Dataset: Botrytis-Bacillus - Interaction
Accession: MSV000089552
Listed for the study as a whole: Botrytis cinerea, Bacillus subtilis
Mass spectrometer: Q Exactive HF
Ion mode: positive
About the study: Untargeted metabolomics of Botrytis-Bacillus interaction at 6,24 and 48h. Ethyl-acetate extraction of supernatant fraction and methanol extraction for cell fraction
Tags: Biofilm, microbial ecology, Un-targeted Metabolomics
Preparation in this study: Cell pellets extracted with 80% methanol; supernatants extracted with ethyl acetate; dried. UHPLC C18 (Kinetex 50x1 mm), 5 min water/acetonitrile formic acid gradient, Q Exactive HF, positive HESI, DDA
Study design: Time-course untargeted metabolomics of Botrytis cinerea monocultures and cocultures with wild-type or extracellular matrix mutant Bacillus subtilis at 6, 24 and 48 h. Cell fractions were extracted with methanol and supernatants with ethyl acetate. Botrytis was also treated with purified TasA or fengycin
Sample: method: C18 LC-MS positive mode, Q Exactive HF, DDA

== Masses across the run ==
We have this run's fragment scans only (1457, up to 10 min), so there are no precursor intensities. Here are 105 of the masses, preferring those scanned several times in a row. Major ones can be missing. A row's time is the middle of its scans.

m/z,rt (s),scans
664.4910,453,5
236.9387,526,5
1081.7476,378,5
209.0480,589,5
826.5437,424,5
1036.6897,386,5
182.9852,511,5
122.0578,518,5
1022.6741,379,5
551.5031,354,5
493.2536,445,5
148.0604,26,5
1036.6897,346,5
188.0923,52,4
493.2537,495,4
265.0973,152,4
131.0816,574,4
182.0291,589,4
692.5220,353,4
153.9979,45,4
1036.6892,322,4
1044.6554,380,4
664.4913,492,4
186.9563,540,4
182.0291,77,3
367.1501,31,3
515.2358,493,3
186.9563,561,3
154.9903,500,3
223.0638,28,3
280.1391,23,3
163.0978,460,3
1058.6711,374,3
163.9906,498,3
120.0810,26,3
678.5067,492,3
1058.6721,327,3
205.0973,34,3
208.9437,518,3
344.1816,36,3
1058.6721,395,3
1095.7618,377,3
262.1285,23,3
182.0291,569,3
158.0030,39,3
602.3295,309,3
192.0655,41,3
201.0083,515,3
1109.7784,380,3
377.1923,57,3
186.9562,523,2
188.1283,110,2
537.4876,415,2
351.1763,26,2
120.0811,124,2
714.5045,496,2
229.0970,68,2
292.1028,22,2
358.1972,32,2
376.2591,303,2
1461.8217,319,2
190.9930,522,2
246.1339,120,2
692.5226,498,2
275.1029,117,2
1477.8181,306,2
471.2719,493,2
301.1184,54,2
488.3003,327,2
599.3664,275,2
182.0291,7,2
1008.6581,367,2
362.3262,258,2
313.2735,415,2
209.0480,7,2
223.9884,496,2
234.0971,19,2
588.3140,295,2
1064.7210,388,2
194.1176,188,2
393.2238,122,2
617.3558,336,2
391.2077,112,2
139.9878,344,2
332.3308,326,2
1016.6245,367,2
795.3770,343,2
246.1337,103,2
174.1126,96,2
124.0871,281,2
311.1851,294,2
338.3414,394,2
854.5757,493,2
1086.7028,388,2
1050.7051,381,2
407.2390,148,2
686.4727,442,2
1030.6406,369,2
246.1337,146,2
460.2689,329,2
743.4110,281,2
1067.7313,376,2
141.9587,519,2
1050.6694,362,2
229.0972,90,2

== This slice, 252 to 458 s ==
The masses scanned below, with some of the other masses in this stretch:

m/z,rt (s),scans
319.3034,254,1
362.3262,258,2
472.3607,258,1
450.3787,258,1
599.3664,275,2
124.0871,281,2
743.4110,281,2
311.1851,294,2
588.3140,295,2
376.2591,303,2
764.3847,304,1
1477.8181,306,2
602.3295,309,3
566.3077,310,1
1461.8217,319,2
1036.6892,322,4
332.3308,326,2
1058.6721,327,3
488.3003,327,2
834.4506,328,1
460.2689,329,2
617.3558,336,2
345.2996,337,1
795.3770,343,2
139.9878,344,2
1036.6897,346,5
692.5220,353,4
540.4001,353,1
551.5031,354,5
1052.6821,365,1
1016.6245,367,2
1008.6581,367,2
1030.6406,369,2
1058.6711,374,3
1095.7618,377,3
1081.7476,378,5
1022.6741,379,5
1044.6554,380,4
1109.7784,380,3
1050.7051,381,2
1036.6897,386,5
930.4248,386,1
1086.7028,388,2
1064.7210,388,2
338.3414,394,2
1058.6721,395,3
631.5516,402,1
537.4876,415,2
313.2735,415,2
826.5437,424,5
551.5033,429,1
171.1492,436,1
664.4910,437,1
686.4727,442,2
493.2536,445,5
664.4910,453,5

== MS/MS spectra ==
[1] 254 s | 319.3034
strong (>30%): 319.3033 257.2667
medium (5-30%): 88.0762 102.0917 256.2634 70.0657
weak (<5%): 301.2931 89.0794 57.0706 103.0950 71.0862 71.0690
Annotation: Small ions: 102.0917 C5H12NO+, 88.0762 C4H10NO+, 70.0657 C4H8N+, 57.0706 C4H9+. No confident formula. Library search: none.

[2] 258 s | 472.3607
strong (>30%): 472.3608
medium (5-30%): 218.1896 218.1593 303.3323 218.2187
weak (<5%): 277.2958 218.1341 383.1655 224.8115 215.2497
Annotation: Composition C24H51NNaO6+; not identified further. Another ion of the same compound would help confirm this.

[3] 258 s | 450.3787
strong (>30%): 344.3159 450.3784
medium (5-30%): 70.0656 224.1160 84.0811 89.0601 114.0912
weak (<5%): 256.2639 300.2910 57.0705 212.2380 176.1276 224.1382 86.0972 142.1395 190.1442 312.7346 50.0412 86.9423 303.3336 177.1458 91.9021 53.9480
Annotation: [M+H]+ of C24H51NO6; a weak lead is CCCCCCCCCCCCN(CCOCCOCCO)CCOCCOCCO or something close to it. Class: Organonitrogen compounds.
Assigned peaks: 57.0705: C4H9+; 70.0656: C4H8N+; 84.0811: C5H10N+; 114.0912: C6H12NO+; 256.2639: C16H34NO+; 300.2910: C18H38NO2+; 344.3159: C20H42NO3+; 450.3784: C24H52NO6+ precursor

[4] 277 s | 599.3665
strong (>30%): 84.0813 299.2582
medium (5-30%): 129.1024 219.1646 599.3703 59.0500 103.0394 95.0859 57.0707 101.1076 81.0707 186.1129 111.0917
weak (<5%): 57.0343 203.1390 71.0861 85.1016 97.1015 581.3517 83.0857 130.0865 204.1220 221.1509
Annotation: Small ions: 129.1024 C6H13N2O+, 111.0917 C6H11N2+, 103.0394 C4H7O3+, 101.1076 C5H13N2+, 95.0859 C7H11+, 84.0813 C5H10N+, 81.0707 C6H9+. No confident formula. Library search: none.

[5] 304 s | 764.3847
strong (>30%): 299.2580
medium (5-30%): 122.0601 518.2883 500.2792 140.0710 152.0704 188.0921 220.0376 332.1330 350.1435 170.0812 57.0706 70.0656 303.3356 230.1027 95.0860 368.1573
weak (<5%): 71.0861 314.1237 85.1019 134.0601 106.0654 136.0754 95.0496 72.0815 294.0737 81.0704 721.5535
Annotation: Small ions: 170.0812 C8H12NO3+, 140.0710 C7H10NO2+, 122.0601 C7H8NO+, 95.0860 C7H11+, 70.0656 C4H8N+, 57.0706 C4H9+. No confident formula. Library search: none.

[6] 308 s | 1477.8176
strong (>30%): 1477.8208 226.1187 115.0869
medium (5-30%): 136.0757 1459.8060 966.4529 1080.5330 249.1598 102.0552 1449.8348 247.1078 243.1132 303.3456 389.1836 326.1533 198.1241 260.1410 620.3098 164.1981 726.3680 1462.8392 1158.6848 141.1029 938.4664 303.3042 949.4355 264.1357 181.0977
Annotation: C73H113N12O20+; most likely C73H112N12O20 as [M+H]+. No structure assigned.
Possible structures for C73H112N12O20 [M+H]+ (probability): CCC(C)CCCCCCCCCCC(O)CC(=O)NC(CCC(=O)O)C(=O)NC(CCCN)C(=O)NC1Cc2ccc(cc2)OC(=O)C(C(C)CC)NC(=O)C(Cc2ccc(O)cc2)NC(=O)C(CCC(N)=O)NC(=O)C2CCCN2C(=O)C(C)NC(=O)C(CCC(=O)O)NC(=O)C(C(C)O)NC1=O 0.18; CCCCCCCCCCCCCCC(O)CC(=O)NC(CCC(=O)O)C(=O)NC(CCCN)C(=O)NC1Cc2ccc(cc2)OC(=O)C(C(C)CC)NC(=O)C(Cc2ccc(O)cc2)NC(=O)C(CCC(N)=O)NC(=O)C2CCCN2C(=O)C(C)NC(=O)C(CCC(=O)O)NC(=O)C(C(C)O)NC1=O 0.07; CCCCCCCCCCCC(C)CCC(O)C(=O)NC(CCC(=O)O)C(=O)NC(CCCN)C(=O)NC1Cc2ccc(cc2)OC(=O)C(C(C)CC)NC(=O)C(Cc2ccc(O)cc2)NC(=O)C(CCC(N)=O)NC(=O)C2CCCN2C(=O)C(C)NC(=O)C(CCC(=O)O)NC(=O)C(C(C)O)NC1=O 0.04; CCC(C)C1NC(=O)C(Cc2ccc(O)cc2)NC(=O)C(CCC(N)=O)NC(=O)C2CCCN2C(=O)C(C)NC(=O)C(CCC(=O)O)NC(=O)C(C(C)O)NC(=O)C(NC(=O)C(CCCN)NC(=O)C(CCC(=O)O)NC(=O)CC(O)CCCCCCCCCCCC(C)C)Cc2ccc(cc2)OC1=O (in silico) 0.03; SNA-60-367-4, CCC1NC(=O)C(CCC(=O)O)NC(=O)C(C(C)O)NC(=O)C(NC(=O)C(CCCN)NC(=O)C(CCC(=O)O)NC(=O)CC(O)CCCCCCCCCCC(C)C)Cc2ccc(cc2)OC(=O)C(C(C)CC)NC(=O)C(Cc2ccc(O)cc2)NC(=O)C(CCC(N)=O)NC(=O)C2CCCN2C1=O 0.03; other 0.65
Assigned peaks: 102.0552: C4H8NO2+; 115.0869: C5H11N2O+; 136.0757: C8H10NO+; 141.1029: C7H13N2O+; 181.0977: C9H13N2O2+; 198.1241: C9H16N3O2+; 226.1187: C10H16N3O3+; 243.1132: C14H15N2O2+; 247.1078: C13H15N2O3+; 249.1598: C14H21N2O2+; 260.1410: C16H20O3+•; 303.3042: C22H39+; 1459.8060: C73H111N12O19+ (H2O lost); 1477.8208: C73H113N12O20+ precursor

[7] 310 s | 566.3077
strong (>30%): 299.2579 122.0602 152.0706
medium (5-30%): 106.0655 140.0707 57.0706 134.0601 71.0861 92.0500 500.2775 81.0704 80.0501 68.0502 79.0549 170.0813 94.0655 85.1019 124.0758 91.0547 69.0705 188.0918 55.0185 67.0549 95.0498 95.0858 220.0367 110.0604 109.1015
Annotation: Small ions: 170.0813 C8H12NO3+, 152.0706 C8H10NO2+, 140.0707 C7H10NO2+, 124.0758 C7H10NO+, 122.0602 C7H8NO+, 110.0604 C6H8NO+, 109.1015 C8H13+, 106.0655 C7H8N+, 95.0858 C7H11+, 95.0498 C6H7O+, 94.0655 C6H8N+, 92.0500 C6H6N+, 91.0547 C7H7+, 85.1019 C6H13+, 81.0704 C6H9+, 80.0501 C5H6N+, 79.0549 C6H7+, 71.0861 C5H11+, 69.0705 C5H9+, 68.0502 C4H6N+, 67.0549 C5H7+, 57.0706 C4H9+, 55.0185 C3H3O+. Candidate ion formulas, none certain: C28H44N3O9+ 0.30. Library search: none.

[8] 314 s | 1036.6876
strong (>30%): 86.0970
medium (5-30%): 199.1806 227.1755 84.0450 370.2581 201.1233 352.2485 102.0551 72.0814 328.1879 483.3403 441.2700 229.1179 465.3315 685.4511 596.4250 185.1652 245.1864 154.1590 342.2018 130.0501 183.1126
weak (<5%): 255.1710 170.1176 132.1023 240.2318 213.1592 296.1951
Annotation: C53H94N7O13+; most likely C53H93N7O13 as [M+H]+. No structure assigned.
Assigned peaks: 72.0814: C4H10N+; 84.0450: C4H6NO+; 86.0970: C5H12N+; 102.0551: C4H8NO2+; 130.0501: C5H8NO3+; 132.1023: C6H14NO2+; 154.1590: C10H20N+; 170.1176: C9H16NO2+; 183.1126: C9H15N2O2+; 185.1652: C10H21N2O+; 199.1806: C11H23N2O+; 201.1233: C9H17N2O3+; 227.1755: C12H23N2O2+; 229.1179: C10H17N2O4+; 240.2318: C15H30NO+; 245.1864: C12H25N2O3+; 255.1710: C13H23N2O3+; 352.2485: C20H34NO4+; 483.3403: C21H47N4O8+; 596.4250: C27H58N5O9+

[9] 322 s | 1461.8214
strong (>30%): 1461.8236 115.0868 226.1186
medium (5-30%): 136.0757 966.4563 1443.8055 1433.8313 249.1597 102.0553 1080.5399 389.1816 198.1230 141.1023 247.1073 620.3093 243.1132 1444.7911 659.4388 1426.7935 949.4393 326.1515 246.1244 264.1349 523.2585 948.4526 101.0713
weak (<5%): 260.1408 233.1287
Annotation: C73H113N12O19+; most likely C73H112N12O19 as [M+H]+. No structure assigned. Class: Peptidomimetics.
Assigned peaks: 101.0713: C4H9N2O+; 102.0553: C4H8NO2+; 115.0868: C5H11N2O+; 136.0757: C8H10NO+; 141.1023: C7H13N2O+; 198.1230: C7H14N6O+•; 226.1186: C10H16N3O3+; 233.1287: C13H17N2O2+; 243.1132: C14H15N2O2+; 246.1244: C13H16N3O2+; 249.1597: C14H21N2O2+; 264.1349: C13H18N3O3+; 326.1515: C18H20N3O3+; 1426.7935: C73H108N11O18+ (H2O + NH3 lost); 1433.8313: C72H113N12O18+ (CO lost); 1461.8236: C73H113N12O19+ precursor

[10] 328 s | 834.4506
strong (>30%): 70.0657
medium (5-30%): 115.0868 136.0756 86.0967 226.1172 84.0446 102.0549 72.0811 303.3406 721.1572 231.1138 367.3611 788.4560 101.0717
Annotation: Small ions: 136.0756 C8H10NO+, 115.0868 C5H11N2O+, 102.0549 C4H8NO2+, 101.0717 C4H9N2O+, 86.0967 C5H12N+, 84.0446 C4H6NO+, 72.0811 C4H10N+, 70.0657 C4H8N+. No confident formula. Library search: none.

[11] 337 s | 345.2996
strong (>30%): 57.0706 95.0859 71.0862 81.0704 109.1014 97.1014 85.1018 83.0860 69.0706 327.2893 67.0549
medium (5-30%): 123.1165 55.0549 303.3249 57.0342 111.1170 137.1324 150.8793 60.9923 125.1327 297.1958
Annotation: Tentatively the lipid MG 17:0 (C20H40O4, [M+H]+).
Assigned peaks: 55.0549: C4H7+; 57.0342: C3H5O+; 57.0706: C4H9+; 60.9923: CHO3+; 67.0549: C5H7+; 69.0706: C5H9+; 71.0862: C5H11+; 81.0704: C6H9+; 83.0860: C6H11+; 85.1018: C6H13+; 95.0859: C7H11+; 97.1014: C7H13+; 109.1014: C8H13+; 111.1170: C8H15+; 123.1165: C9H15+; 125.1327: C9H17+; 137.1324: C10H17+; 327.2893: C20H39O3+ (H2O lost)

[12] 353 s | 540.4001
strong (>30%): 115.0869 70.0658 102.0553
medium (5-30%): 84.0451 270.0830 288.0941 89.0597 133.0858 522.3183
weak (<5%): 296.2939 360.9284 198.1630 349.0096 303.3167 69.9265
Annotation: Ion formula probably C29H54N3O6+.
Possible structures for C29H53N3O6 [M+H]+ (probability): CCCCCCCCC=CCCCCCCCCC(=O)NC(CCC(=O)O)C(=O)NC(CCCN)C(=O)O (in silico) 0.11; other 0.89
Assigned peaks: 70.0658: C4H8N+; 84.0451: C4H6NO+; 102.0553: C4H8NO2+; 115.0869: C5H11N2O+

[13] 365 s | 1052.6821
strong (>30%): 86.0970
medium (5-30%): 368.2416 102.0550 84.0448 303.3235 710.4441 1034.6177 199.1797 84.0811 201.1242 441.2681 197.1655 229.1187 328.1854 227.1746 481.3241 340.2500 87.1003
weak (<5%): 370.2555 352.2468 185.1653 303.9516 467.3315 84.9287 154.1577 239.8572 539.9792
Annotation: C53H94N7O14+; most likely C53H90N6O14 as [M+NH4]+. No structure assigned.
Assigned peaks: 84.0448: C4H6NO+; 84.0811: C5H10N+; 86.0970: C5H12N+; 102.0550: C4H8NO2+; 185.1653: C10H21N2O+; 197.1655: C11H21N2O+; 201.1242: C9H17N2O3+; 229.1187: C10H17N2O4+; 303.3235: C15H39N6+; 352.2468: C16H30N7O2+; 368.2416: C16H30N7O3+; 441.2681: C16H37N6O8+; 467.3315: C34H43O+

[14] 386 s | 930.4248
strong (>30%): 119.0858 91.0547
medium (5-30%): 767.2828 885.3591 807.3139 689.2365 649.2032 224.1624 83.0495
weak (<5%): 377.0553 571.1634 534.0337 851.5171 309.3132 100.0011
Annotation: Small ions: 119.0858 C9H11+, 91.0547 C7H7+, 83.0495 C5H7O+. No confident formula. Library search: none.

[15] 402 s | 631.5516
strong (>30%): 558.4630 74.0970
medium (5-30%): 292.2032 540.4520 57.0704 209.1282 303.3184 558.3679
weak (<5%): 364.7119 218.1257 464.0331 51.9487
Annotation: Small ions: 74.0970 C4H12N+, 57.0704 C4H9+. Candidate ion formulas, none certain: C38H71N4O3+ 0.14. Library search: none.

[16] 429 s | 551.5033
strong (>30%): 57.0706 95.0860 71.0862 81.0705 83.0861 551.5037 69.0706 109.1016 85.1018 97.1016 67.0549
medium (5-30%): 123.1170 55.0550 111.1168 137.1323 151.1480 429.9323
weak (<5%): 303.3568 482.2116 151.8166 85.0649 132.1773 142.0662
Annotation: Ion formula probably C35H67O4+.
Assigned peaks: 55.0550: C4H7+; 57.0706: C4H9+; 67.0549: C5H7+; 69.0706: C5H9+; 71.0862: C5H11+; 81.0705: C6H9+; 83.0861: C6H11+; 85.0649: C5H9O+; 85.1018: C6H13+; 95.0860: C7H11+; 97.1016: C7H13+; 109.1016: C8H13+; 111.1168: C8H15+; 123.1170: C9H15+; 137.1323: C10H17+; 151.1480: C11H19+; 551.5037: C35H67O4+ precursor

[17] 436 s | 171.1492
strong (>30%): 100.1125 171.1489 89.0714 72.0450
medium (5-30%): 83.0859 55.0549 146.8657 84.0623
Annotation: C9H19N2O+; most likely C9H18N2O as [M+H]+. No structure assigned.
Assigned peaks: 55.0549: C4H7+; 72.0450: C3H6NO+ (C6H13N lost); 83.0859: C6H11+ (C3H8N2O lost); 89.0714: C3H9N2O+ (C6H10 lost); 100.1125: C6H14N+ (C3H5NO lost); 171.1489: C9H19N2O+ precursor

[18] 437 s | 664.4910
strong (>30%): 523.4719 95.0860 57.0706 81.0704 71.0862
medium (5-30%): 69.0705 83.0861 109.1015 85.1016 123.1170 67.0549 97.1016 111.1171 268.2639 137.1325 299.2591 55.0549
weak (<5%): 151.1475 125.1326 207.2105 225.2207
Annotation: Fragments are those of a phosphatidylethanolamine. Mass fits PE 30:0, C35H70NO8P, as [M+H]+. Only the total of carbons and double bonds is known.
Assigned peaks: 55.0549: C4H7+; 57.0706: C4H9+; 67.0549: C5H7+; 69.0705: C5H9+; 71.0862: C5H11+; 81.0704: C6H9+; 83.0861: C6H11+; 85.1016: C6H13+; 95.0860: C7H11+; 97.1016: C7H13+; 109.1015: C8H13+; 111.1171: C8H15+; 123.1170: C9H15+; 137.1325: C10H17+; 151.1475: C11H19+; 268.2639: C17H34NO+; 299.2591: C18H35O3+; 523.4719: C33H63O4+

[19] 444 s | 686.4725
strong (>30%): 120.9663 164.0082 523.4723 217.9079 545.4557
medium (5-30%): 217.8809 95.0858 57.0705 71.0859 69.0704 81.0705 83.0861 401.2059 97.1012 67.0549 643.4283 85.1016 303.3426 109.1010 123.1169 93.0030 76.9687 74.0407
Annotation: Elutes with scan 18, and together they fit one molecule, C35H70NO8P, as [M+H]+ there and [M+Na]+ here. The ion is then C35H70NNaO8P+.
Assigned peaks: 57.0705: C4H9+; 67.0549: C5H7+; 69.0704: C5H9+; 71.0859: C5H11+; 81.0705: C6H9+; 83.0861: C6H11+; 85.1016: C6H13+; 95.0858: C7H11+; 97.1012: C7H13+; 109.1010: C8H13+; 123.1169: C9H15+; 164.0082: C2H8NNaO4P+; 401.2059: C18H35NaO6P+; 545.4557: C33H62NaO4+

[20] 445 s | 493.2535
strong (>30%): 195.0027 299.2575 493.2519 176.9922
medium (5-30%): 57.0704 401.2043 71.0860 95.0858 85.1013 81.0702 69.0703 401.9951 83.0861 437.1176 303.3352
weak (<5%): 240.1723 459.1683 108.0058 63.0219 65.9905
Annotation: [M+Na]+ of LPG 15:0, C21H43O9P.
Assigned peaks: 57.0704: C4H9+; 69.0703: C5H9+; 71.0860: C5H11+; 81.0702: C6H9+; 83.0861: C6H11+; 85.1013: C6H13+; 95.0858: C7H11+; 176.9922: C3H7NaO5P+; 195.0027: C3H9NaO6P+; 299.2575: C18H35O3+; 493.2519: C21H43NaO9P+ precursor

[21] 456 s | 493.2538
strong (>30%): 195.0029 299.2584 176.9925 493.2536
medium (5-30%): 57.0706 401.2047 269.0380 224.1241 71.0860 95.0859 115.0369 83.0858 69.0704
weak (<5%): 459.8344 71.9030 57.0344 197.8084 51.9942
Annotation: [M+Na]+ of LPG 15:0, C21H43O9P.
Assigned peaks: 57.0344: C3H5O+; 57.0706: C4H9+; 69.0704: C5H9+; 71.0860: C5H11+; 83.0858: C6H11+; 95.0859: C7H11+; 115.0369: C3H8NaO3+; 176.9925: C3H7NaO5P+; 195.0029: C3H9NaO6P+; 299.2584: C18H35O3+; 493.2536: C21H43NaO9P+ precursor

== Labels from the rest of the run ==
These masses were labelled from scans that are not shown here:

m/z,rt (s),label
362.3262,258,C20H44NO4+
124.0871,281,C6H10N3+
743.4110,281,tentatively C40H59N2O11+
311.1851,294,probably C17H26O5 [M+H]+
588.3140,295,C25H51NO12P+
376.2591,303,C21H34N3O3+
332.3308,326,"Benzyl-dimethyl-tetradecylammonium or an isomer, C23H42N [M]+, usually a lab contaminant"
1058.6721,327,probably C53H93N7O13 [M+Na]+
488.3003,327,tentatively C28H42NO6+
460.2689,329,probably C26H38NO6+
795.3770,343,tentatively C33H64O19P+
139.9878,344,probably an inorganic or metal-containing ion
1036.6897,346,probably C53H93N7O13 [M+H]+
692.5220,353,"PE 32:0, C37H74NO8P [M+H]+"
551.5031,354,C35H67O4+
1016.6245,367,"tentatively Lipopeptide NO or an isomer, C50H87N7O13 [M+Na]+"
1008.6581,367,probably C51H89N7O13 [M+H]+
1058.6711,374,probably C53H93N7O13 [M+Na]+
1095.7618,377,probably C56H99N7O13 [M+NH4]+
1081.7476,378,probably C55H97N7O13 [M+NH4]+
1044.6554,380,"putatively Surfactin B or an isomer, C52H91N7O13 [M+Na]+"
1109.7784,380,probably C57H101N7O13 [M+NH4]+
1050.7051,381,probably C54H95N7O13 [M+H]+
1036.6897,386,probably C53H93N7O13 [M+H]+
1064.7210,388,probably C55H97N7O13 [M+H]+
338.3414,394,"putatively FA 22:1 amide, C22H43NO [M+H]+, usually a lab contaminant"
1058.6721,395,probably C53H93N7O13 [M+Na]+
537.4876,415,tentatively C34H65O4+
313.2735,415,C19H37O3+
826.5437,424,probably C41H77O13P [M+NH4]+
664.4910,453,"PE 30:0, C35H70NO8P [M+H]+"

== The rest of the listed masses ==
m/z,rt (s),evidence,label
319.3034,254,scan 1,unassigned
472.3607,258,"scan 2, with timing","probably [M+Na]+ of the molecule that gives 450.3787 (tentatively CCCCCCCCCCCCN(CCOCCOCCO)CCOCCOCCO or an isomer), usually a lab contaminant"
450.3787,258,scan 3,"tentatively CCCCCCCCCCCCN(CCOCCOCCO)CCOCCOCCO or an isomer, C24H51NO6 [M+H]+, usually a lab contaminant"
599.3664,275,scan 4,unassigned
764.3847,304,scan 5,unassigned
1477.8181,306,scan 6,probably C73H112N12O20 [M+H]+
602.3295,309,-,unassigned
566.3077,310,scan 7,unassigned
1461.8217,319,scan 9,probably C73H112N12O19 [M+H]+
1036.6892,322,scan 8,probably C53H93N7O13 [M+H]+
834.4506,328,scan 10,unassigned
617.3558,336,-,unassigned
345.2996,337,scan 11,"tentatively MG 17:0, C20H40O4 [M+H]+"
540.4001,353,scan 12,tentatively C29H54N3O6+
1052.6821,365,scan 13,probably C53H90N6O14 [M+NH4]+
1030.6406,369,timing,probably [M+Na]+ of the molecule that gives 1008.6581 (C51H89N7O13)
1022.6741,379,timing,probably [M+H]+ of the molecule that gives 1044.6554 (putatively Surfactin B or an isomer)
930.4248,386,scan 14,unassigned
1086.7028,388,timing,probably [M+Na]+ of the molecule that gives 1064.7210 (C55H97N7O13)
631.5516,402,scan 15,unassigned
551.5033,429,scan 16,tentatively C35H67O4+
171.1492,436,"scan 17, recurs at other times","probably C9H18N2O [M+H]+ (perhaps background, or a peak's tail)"
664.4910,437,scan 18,"PE 30:0, C35H70NO8P [M+H]+"
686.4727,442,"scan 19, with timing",probably [M+Na]+ of the molecule that gives 664.4910 (PE 30:0)
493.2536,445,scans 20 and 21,"LPG 15:0, C21H43O9P [M+Na]+"

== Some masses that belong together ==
- At 258 s, 2 masses probably come from one molecule, tentatively CCCCCCCCCCCCN(CCOCCOCCO)CCOCCOCCO or an isomer (C24H51NO6), usually a lab contaminant: 450.3787 [M+H]+ and 472.3607 [M+Na]+.
- At 367 s, 2 masses probably come from one molecule, C51H89N7O13: 1008.6581 [M+H]+ and 1030.6406 [M+Na]+.
- At 380 s, 2 masses probably come from one molecule, putatively Surfactin B or an isomer (C52H91N7O13): 1044.6554 [M+Na]+ and 1022.6741 [M+H]+.
- At 388 s, 2 masses probably come from one molecule, C55H97N7O13: 1064.7210 [M+H]+ and 1086.7028 [M+Na]+.
- At 437 s, 2 masses probably come from one molecule, PE 30:0 (C35H70NO8P): 664.4910 [M+H]+ and 686.4727 [M+Na]+.